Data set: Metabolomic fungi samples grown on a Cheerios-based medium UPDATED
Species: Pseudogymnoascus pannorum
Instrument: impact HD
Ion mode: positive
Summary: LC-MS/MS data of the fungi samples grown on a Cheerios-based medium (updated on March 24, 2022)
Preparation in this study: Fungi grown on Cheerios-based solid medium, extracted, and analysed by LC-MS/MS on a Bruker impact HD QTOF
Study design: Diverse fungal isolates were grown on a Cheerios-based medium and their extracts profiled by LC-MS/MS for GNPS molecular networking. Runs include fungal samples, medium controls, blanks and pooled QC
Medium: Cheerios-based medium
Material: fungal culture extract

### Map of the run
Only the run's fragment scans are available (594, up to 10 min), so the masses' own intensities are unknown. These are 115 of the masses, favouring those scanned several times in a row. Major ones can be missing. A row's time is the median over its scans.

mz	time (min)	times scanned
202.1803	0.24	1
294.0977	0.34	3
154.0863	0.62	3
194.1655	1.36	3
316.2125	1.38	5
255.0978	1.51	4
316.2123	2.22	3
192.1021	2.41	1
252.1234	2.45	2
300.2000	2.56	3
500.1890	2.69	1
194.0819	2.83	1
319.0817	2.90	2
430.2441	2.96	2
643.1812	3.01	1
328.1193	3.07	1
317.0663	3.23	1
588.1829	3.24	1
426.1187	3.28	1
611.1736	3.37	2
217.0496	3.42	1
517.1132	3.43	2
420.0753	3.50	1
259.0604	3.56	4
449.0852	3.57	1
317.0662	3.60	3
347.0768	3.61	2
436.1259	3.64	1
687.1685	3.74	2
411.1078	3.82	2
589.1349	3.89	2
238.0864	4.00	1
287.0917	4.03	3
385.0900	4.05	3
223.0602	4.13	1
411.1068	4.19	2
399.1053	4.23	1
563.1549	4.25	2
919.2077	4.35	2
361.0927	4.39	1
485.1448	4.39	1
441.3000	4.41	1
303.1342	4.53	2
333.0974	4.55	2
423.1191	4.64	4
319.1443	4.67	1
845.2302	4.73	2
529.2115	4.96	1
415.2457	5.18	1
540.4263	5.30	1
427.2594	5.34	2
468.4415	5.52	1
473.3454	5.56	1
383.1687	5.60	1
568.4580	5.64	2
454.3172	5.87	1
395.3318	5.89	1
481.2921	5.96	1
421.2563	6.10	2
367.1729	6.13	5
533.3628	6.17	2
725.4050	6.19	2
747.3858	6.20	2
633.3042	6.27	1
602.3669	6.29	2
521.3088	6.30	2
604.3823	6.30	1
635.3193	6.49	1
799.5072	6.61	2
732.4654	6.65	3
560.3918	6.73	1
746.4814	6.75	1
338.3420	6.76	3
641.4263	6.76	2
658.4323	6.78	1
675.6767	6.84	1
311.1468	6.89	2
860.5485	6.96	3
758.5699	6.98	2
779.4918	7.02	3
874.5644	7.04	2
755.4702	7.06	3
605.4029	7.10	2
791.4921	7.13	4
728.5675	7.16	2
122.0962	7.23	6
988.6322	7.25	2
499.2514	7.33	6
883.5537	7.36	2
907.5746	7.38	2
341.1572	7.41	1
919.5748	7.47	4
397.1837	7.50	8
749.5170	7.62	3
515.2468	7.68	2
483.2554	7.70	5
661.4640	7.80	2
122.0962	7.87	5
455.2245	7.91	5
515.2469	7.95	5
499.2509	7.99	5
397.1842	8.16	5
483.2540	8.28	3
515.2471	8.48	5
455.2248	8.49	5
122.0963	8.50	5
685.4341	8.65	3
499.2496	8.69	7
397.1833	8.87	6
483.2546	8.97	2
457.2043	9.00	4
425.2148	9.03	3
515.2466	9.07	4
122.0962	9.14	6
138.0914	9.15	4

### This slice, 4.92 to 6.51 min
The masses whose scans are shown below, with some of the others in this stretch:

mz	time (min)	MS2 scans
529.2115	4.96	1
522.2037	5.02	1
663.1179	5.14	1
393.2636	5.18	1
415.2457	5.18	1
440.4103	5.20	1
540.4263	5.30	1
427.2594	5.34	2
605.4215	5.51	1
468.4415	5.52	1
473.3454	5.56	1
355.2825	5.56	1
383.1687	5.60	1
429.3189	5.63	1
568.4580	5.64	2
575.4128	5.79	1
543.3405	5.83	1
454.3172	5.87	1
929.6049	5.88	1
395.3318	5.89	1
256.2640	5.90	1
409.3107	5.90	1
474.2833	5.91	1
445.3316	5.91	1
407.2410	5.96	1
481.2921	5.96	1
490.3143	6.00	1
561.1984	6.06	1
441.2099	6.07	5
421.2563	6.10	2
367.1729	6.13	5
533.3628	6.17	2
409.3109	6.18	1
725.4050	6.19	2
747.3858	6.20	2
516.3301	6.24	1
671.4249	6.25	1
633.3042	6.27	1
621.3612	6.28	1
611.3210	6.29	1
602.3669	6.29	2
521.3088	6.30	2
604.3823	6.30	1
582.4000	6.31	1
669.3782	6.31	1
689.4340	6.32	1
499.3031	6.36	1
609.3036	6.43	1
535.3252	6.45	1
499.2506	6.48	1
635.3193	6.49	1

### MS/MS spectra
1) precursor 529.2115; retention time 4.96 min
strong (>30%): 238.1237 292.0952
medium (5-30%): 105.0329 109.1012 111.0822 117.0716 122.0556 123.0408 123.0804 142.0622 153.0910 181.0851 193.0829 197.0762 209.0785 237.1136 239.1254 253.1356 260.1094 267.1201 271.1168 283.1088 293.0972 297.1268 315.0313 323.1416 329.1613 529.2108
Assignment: [M+Na]+ of C32H30N2O4, probably Asperphenamate, O=C(NC(COC(=O)C(Cc1ccccc1)NC(=O)c1ccccc1)Cc1ccccc1)c1ccccc1. Likely class: Carboxylic acids and derivatives.
Peak formulas, by exact mass:
529.2108 C32H30N2NaO4+ (precursor)
329.1613 C20H22N2NaO+
297.1268 C22H17O+
238.1237 C16H16NO+
209.0785 C9H14NaO4+
193.0829 C9H14NaO3+
181.0851 C10H13O3+
153.0910 C9H13O2+
142.0622 C8H9NNa+
123.0804 C8H11O+
109.1012 C8H13+
105.0329 C7H5O+ benzoyl
Structure candidates for C32H30N2O4 [M+Na]+, most likely first:
83% Asperphenamate, O=C(NC(COC(=O)C(Cc1ccccc1)NC(=O)c1ccccc1)Cc1ccccc1)c1ccccc1
17% something else

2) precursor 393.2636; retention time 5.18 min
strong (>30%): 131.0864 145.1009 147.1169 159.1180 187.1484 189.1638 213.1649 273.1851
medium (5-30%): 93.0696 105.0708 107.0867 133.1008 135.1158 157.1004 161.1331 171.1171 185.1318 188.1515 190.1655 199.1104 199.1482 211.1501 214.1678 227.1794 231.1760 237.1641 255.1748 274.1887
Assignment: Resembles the [M+H]+ spectrum of lovastatin (CCC(C)C(=O)OC1CC(C)C=C2C=CC(C)C(CCC3CC(O)CC(=O)O3)C21, m/z 405.2636); the precursor differs by -C. Likely C23H36O5, observed as [M+H]+. The formula is firmer than the structure.
Peak formulas, by exact mass:
273.1851 C18H25O2+
227.1794 C17H23+
213.1649 C16H21+
199.1482 C15H19+
199.1104 C14H15O+
189.1638 C14H21+
187.1484 C14H19+
185.1318 C14H17+
171.1171 C13H15+
161.1331 C12H17+
157.1004 C12H13+
147.1169 C11H15+
145.1009 C11H13+
135.1158 C10H15+
133.1008 C10H13+
131.0864 C10H11+
105.0708 C8H9+
93.0696 C7H9+

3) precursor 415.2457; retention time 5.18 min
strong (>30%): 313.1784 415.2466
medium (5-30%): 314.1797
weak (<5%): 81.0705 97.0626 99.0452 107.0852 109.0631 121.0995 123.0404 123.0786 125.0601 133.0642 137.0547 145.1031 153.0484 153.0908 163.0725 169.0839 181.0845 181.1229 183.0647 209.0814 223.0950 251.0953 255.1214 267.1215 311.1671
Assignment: Elutes with scan 2, and the two masses fit one molecule, C23H36O5, as [M+H]+ there and [M+Na]+ here. From this scan alone: Ion formula probably C25H35O5+. A better scan would help confirm this.
Peak formulas, by exact mass:
415.2466 C25H35O5+ (precursor)
313.1784 C20H25O3+
Structure candidates for C25H34O5 [M+H]+, most likely first:
18% 17S-dihydroaustalide K, COc1c2c(c(C)c3c1C(=O)OC3)OC1(C)CCC3C(C)(C)C(O)CCC3(C)C1C2
82% something else

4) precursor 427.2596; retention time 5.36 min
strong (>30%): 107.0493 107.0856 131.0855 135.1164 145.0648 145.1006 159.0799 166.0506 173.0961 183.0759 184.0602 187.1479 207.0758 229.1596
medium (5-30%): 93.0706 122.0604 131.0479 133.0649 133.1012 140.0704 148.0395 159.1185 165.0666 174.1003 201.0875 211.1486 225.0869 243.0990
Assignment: Ion C25H35N2O4+, likely [M+H]+ of C25H34N2O4; structure open.
Peak formulas, by exact mass:
229.1596 C16H21O+
225.0869 C10H13N2O4+
211.1486 C16H19+
207.0758 C10H11N2O3+
201.0875 C8H13N2O4+
187.1479 C14H19+
184.0602 C8H10NO4+
183.0759 C8H11N2O3+
173.0961 C12H13O+
166.0506 C8H8NO3+
165.0666 C8H9N2O2+
159.0799 C11H11O+
148.0395 C8H6NO2+
145.1006 C11H13+
145.0648 C10H9O+
140.0704 C7H10NO2+
135.1164 C10H15+
133.1012 C10H13+
133.0649 C9H9O+
131.0855 C10H11+
131.0479 C9H7O+
122.0604 C7H8NO+
107.0856 C8H11+
107.0493 C7H7O+
93.0706 C7H9+

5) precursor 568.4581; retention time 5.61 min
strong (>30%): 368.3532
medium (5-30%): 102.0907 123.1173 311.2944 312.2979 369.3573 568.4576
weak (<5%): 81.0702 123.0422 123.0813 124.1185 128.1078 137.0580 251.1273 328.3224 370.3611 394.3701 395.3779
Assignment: Ion C33H62NO6+, likely [M+H]+ of C33H61NO6; structure open.
Peak formulas, by exact mass:
568.4576 C33H62NO6+ (precursor)
368.3532 C23H46NO2+
311.2944 C20H39O2+
123.1173 C9H15+
102.0907 C5H12NO+
Structure candidates for C33H61NO6 [M+H]+, most likely first:
21% CCCCCCCCCCCCCCCCCC(=O)OCCN1C(C)(C)CC(OC(=O)CCC(=O)O)CC1(C)C (in silico)
79% something else

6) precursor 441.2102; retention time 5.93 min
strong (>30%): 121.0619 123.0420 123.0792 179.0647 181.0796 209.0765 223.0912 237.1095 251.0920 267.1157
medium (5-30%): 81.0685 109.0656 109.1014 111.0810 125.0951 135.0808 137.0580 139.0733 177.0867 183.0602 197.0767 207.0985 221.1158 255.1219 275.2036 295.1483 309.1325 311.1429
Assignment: Ion C20H34NaO9+, likely [M+Na]+ of C20H34O9; structure open. A better scan would help confirm this.
Peak formulas, by exact mass:
309.1325 C14H22NaO6+
255.1219 C13H19O5+
237.1095 C11H18NaO4+
209.0765 C9H14NaO4+
207.0985 C10H16NaO3+
197.0767 C8H14NaO4+
139.0733 C6H12NaO2+
135.0808 C9H11O+
125.0951 C8H13O+
123.0792 C8H11O+
121.0619 C6H10NaO+
111.0810 C7H11O+
109.1014 C8H13+
109.0656 C7H9O+

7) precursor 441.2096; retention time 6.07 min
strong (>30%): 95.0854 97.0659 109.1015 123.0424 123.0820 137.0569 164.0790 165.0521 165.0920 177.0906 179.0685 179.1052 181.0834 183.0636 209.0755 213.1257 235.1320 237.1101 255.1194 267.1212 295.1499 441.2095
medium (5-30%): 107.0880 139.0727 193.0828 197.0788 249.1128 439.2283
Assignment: Ion C20H34NaO9+, likely [M+Na]+ of C20H34O9; structure open. A better scan would help confirm this.
Peak formulas, by exact mass:
441.2095 C20H34NaO9+ (precursor)
295.1499 C14H24NaO5+
255.1194 C11H20NaO5+
235.1320 C14H19O3+
197.0788 C8H14NaO4+
193.0828 C9H14NaO3+
181.0834 C8H14NaO3+
179.0685 C8H12NaO3+
177.0906 C11H13O2+
165.0521 C7H10NaO3+
139.0727 C6H12NaO2+
109.1015 C8H13+
95.0854 C7H11+

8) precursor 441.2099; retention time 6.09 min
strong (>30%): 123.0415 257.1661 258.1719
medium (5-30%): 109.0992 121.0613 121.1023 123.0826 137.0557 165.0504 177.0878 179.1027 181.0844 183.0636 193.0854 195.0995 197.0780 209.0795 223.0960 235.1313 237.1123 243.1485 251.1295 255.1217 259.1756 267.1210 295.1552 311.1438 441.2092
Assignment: Ion formula probably C20H34NaO9+. A better scan would help confirm this.
Peak formulas, by exact mass:
441.2092 C20H34NaO9+ (precursor)
311.1438 C14H24NaO6+
295.1552 C16H23O5+
237.1123 C13H17O4+
223.0960 C12H15O4+
197.0780 C8H14NaO4+
195.0995 C9H16NaO3+
193.0854 C11H13O3+
179.1027 C9H16NaO2+
177.0878 C9H14NaO2+
121.0613 C6H10NaO+

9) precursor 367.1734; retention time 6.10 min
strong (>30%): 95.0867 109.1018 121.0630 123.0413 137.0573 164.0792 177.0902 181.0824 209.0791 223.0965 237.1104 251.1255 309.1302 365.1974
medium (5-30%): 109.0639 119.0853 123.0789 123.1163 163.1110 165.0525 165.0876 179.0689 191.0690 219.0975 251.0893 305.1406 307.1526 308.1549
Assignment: Ion formula probably C19H27O7+. A better scan would help confirm this.
Peak formulas, by exact mass:
307.1526 C17H23O5+
251.1255 C14H19O4+
251.0893 C13H15O5+
237.1104 C13H17O4+
223.0965 C12H15O4+
209.0791 C11H13O4+
191.0690 C11H11O3+
179.0689 C10H11O3+
177.0902 C11H13O2+
163.1110 C11H15O+
123.1163 C9H15+
119.0853 C9H11+
109.1018 C8H13+
109.0639 C7H9O+

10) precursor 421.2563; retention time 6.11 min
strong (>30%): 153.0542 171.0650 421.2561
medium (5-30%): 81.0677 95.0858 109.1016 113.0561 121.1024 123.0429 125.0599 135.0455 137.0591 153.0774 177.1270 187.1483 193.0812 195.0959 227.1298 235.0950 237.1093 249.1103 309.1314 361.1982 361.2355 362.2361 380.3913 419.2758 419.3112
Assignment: Precursor loses C2H4O2 to 361.2355. By mass alone: 109.1016 C8H13+, 95.0858 C7H11+. No confident formula. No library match.

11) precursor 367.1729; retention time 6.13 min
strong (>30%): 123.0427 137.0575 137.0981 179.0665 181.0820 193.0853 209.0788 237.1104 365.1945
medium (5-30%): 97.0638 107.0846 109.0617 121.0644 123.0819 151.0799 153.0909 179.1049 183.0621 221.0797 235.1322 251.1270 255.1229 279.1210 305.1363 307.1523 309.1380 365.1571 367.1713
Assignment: Ion formula probably C17H28NaO7+. This spectrum alone may not be enough to confirm it.
Peak formulas, by exact mass:
367.1713 C17H28NaO7+ (precursor)
255.1229 C13H19O5+
251.1270 C14H19O4+
235.1322 C14H19O3+
221.0797 C10H14NaO4+
193.0853 C11H13O3+
183.0621 C7H12NaO4+
181.0820 C8H14NaO3+
179.0665 C8H12NaO3+
153.0909 C9H13O2+
121.0644 C8H9O+
109.0617 C5H10NaO+
107.0846 C8H11+
97.0638 C6H9O+

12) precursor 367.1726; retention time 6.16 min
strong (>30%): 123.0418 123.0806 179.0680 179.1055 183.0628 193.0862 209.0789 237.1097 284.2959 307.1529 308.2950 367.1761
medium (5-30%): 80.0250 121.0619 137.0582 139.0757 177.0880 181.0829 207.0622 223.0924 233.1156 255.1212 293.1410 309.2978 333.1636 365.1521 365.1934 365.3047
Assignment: Ion formula probably C19H27O7+. A better scan would help confirm this. Some main peaks are unassigned, so the spectrum may be mixed.

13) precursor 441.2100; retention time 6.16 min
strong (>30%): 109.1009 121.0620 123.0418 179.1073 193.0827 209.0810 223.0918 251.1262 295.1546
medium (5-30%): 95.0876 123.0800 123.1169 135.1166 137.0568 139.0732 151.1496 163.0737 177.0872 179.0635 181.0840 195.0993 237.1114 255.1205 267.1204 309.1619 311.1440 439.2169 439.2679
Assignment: Ion C20H34NaO9+, likely [M+Na]+ of C20H34O9; structure open. A better scan would help confirm this.
Peak formulas, by exact mass:
311.1440 C14H24NaO6+
295.1546 C16H23O5+
237.1114 C13H17O4+
209.0810 C11H13O4+
195.0993 C9H16NaO3+
193.0827 C9H14NaO3+
181.0840 C8H14NaO3+
179.1073 C11H15O2+
177.0872 C9H14NaO2+
163.0737 C8H12NaO2+
139.0732 C6H12NaO2+
135.1166 C10H15+
123.1169 C9H15+
123.0800 C8H11O+
121.0620 C6H10NaO+
109.1009 C8H13+

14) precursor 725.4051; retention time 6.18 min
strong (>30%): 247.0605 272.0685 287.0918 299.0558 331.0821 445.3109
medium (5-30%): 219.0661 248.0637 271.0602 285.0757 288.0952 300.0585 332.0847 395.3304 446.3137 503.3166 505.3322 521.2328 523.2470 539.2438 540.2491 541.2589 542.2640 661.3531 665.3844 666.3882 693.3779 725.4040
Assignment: Precursor loses CH4O to 693.3779, C2H4O2 to 665.3844. Formula candidates: C45H57O8+, score 0.14. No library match.

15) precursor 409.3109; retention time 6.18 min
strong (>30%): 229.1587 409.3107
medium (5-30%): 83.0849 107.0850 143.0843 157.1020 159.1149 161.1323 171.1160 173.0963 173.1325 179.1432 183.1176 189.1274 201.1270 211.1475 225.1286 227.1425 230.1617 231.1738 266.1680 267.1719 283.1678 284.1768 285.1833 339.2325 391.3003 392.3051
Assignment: Composition C28H41O2+; not identified further.
Peak formulas, by exact mass:
409.3107 C28H41O2+ (precursor)
391.3003 C28H39O+
339.2325 C23H31O2+
285.1833 C19H25O2+
284.1768 C19H24O2+•
283.1678 C19H23O2+
267.1719 C19H23O+
231.1738 C16H23O+
229.1587 C16H21O+
227.1425 C16H19O+
225.1286 C16H17O+
211.1475 C16H19+
201.1270 C14H17O+
189.1274 C13H17O+
183.1176 C14H15+
179.1432 C12H19O+
173.1325 C13H17+
173.0963 C12H13O+
171.1160 C13H15+
161.1323 C12H17+
157.1020 C12H13+
143.0843 C11H11+
107.0850 C8H11+
83.0849 C6H11+
Structure candidates for C28H40O2 [M+H]+, most likely first:
9% Ganodermaside B, CC(C)C(C)C=CC(C)C1CC(O)C2=C3C=CC4=CC(=O)CCC4(C)C3CCC21C
5% CC(C)C(C)C=CC(C)C1CC(=O)C2C3=C(CCC21C)C1(C)CCCCC1=CC3=O (in silico)
86% something else

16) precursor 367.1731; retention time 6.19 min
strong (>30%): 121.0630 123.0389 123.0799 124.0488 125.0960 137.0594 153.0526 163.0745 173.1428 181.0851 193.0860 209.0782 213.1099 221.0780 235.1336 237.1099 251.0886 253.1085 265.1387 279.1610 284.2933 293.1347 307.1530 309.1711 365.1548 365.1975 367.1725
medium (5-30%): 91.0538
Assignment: Ion formula probably C19H27O7+. A better scan would help confirm this. Some main peaks are unassigned, so the spectrum may be mixed.

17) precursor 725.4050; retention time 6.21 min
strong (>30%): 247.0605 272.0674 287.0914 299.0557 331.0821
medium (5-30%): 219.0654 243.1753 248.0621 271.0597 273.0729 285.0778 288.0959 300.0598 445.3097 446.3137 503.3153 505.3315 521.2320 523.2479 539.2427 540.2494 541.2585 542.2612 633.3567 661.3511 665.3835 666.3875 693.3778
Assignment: Precursor loses CH4O to 693.3778, C2H4O2 to 665.3835. No confident formula. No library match.

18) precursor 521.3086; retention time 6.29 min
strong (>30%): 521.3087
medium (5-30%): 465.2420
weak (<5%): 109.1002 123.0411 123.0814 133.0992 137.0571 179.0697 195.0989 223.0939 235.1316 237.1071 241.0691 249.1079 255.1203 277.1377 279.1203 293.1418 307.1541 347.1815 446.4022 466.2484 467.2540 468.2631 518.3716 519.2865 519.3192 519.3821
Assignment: Ion C27H46NaO8+, likely [M+Na]+ of C27H46O8; structure open. A better scan would help confirm this.
Peak formulas, by exact mass:
521.3087 C27H46NaO8+ (precursor)
465.2420 C23H38NaO8+
347.1815 C18H28NaO5+
307.1541 C17H23O5+
249.1079 C12H18NaO4+
223.0939 C10H16NaO4+
195.0989 C9H16NaO3+
179.0697 C10H11O3+
109.1002 C8H13+

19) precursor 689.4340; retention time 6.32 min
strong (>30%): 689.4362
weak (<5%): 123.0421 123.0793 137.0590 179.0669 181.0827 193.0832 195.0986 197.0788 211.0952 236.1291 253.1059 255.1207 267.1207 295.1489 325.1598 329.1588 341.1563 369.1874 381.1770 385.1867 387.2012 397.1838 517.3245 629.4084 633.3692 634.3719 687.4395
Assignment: Precursor loses C4H8 to 633.3692, C2H4O2 to 629.4084. No confident formula. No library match.

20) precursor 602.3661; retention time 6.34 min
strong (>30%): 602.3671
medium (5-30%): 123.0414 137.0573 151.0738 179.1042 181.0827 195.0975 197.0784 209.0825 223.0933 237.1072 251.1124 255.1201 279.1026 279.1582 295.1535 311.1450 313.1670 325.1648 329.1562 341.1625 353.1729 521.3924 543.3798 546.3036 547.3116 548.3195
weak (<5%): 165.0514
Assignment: Precursor loses C4H8 to 546.3036. No confident formula. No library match.

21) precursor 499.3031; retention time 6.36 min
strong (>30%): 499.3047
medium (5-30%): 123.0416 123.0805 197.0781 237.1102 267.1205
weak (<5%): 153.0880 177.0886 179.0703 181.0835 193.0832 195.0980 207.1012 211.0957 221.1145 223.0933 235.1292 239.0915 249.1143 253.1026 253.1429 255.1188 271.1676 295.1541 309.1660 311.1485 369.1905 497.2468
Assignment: Ion formula probably C28H44NaO6+. A better scan would help confirm this.
Peak formulas, by exact mass:
499.3047 C28H44NaO6+ (precursor)
311.1485 C16H23O6+
309.1660 C15H26NaO5+
295.1541 C16H23O5+
255.1188 C11H20NaO5+
253.1429 C14H21O4+
253.1026 C11H18NaO5+
239.0915 C12H15O5+
235.1292 C12H20NaO3+
223.0933 C10H16NaO4+
221.1145 C11H18NaO3+
211.0957 C11H15O4+
207.1012 C12H15O3+
197.0781 C8H14NaO4+
195.0980 C9H16NaO3+
193.0832 C9H14NaO3+
181.0835 C8H14NaO3+
179.0703 C10H11O3+
177.0886 C9H14NaO2+
153.0880 C7H14NaO2+
123.0805 C8H11O+

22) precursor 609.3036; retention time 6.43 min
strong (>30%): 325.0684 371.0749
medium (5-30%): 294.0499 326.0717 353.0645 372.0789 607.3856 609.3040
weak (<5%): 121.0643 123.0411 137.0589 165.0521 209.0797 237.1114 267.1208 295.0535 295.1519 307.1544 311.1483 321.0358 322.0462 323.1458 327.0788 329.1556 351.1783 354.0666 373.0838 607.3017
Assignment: Formula candidates: C33H46NaO9+, score 0.16. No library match.

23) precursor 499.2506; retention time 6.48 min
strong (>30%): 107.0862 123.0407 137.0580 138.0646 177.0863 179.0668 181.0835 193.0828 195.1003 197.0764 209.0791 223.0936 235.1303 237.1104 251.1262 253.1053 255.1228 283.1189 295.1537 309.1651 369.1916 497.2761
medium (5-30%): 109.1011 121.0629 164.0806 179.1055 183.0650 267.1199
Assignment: By mass alone: 109.1011 C8H13+, 107.0862 C8H11+. No confident formula. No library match.

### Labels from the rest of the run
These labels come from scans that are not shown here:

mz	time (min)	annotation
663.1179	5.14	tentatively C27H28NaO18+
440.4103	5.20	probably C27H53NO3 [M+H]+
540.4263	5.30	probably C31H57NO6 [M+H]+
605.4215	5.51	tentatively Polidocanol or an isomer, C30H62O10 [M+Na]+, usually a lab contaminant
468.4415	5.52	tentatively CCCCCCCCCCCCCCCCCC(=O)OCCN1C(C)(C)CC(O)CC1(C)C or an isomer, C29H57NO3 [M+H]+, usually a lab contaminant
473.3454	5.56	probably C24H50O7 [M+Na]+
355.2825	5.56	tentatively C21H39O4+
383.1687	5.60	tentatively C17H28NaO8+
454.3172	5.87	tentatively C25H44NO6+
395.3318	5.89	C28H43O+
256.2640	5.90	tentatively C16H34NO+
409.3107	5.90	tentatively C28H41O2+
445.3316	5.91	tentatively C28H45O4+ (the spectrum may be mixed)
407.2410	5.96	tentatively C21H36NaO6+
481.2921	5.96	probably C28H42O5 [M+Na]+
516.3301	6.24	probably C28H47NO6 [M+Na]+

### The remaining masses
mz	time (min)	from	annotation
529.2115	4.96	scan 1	likely Asperphenamate, C32H30N2O4 [M+Na]+
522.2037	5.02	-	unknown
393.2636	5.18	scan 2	probably C23H36O5 [M+H]+
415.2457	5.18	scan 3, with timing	tentatively C25H35O5+, though it may just be [M+Na]+ of the molecule that gives 393.2636 (C23H36O5)
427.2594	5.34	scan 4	probably C25H34N2O4 [M+H]+
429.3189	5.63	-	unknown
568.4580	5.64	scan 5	probably C33H61NO6 [M+H]+
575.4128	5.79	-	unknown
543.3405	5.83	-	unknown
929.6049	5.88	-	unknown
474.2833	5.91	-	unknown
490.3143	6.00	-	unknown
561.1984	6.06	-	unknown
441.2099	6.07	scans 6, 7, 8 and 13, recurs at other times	probably C20H34O9 [M+Na]+ (perhaps background, or a peak's tail)
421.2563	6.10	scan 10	unknown
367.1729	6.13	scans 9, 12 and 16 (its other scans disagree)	tentatively C19H27O7+
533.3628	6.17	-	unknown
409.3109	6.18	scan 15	C28H41O2+
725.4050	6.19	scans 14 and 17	unknown
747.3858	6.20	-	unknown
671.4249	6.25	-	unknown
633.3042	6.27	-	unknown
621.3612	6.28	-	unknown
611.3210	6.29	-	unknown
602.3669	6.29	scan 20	unknown
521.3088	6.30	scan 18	probably C27H46O8 [M+Na]+
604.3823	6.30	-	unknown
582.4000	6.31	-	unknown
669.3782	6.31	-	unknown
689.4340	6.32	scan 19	unknown
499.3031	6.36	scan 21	tentatively C28H44NaO6+
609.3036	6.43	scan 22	unknown
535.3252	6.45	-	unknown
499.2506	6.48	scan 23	unknown
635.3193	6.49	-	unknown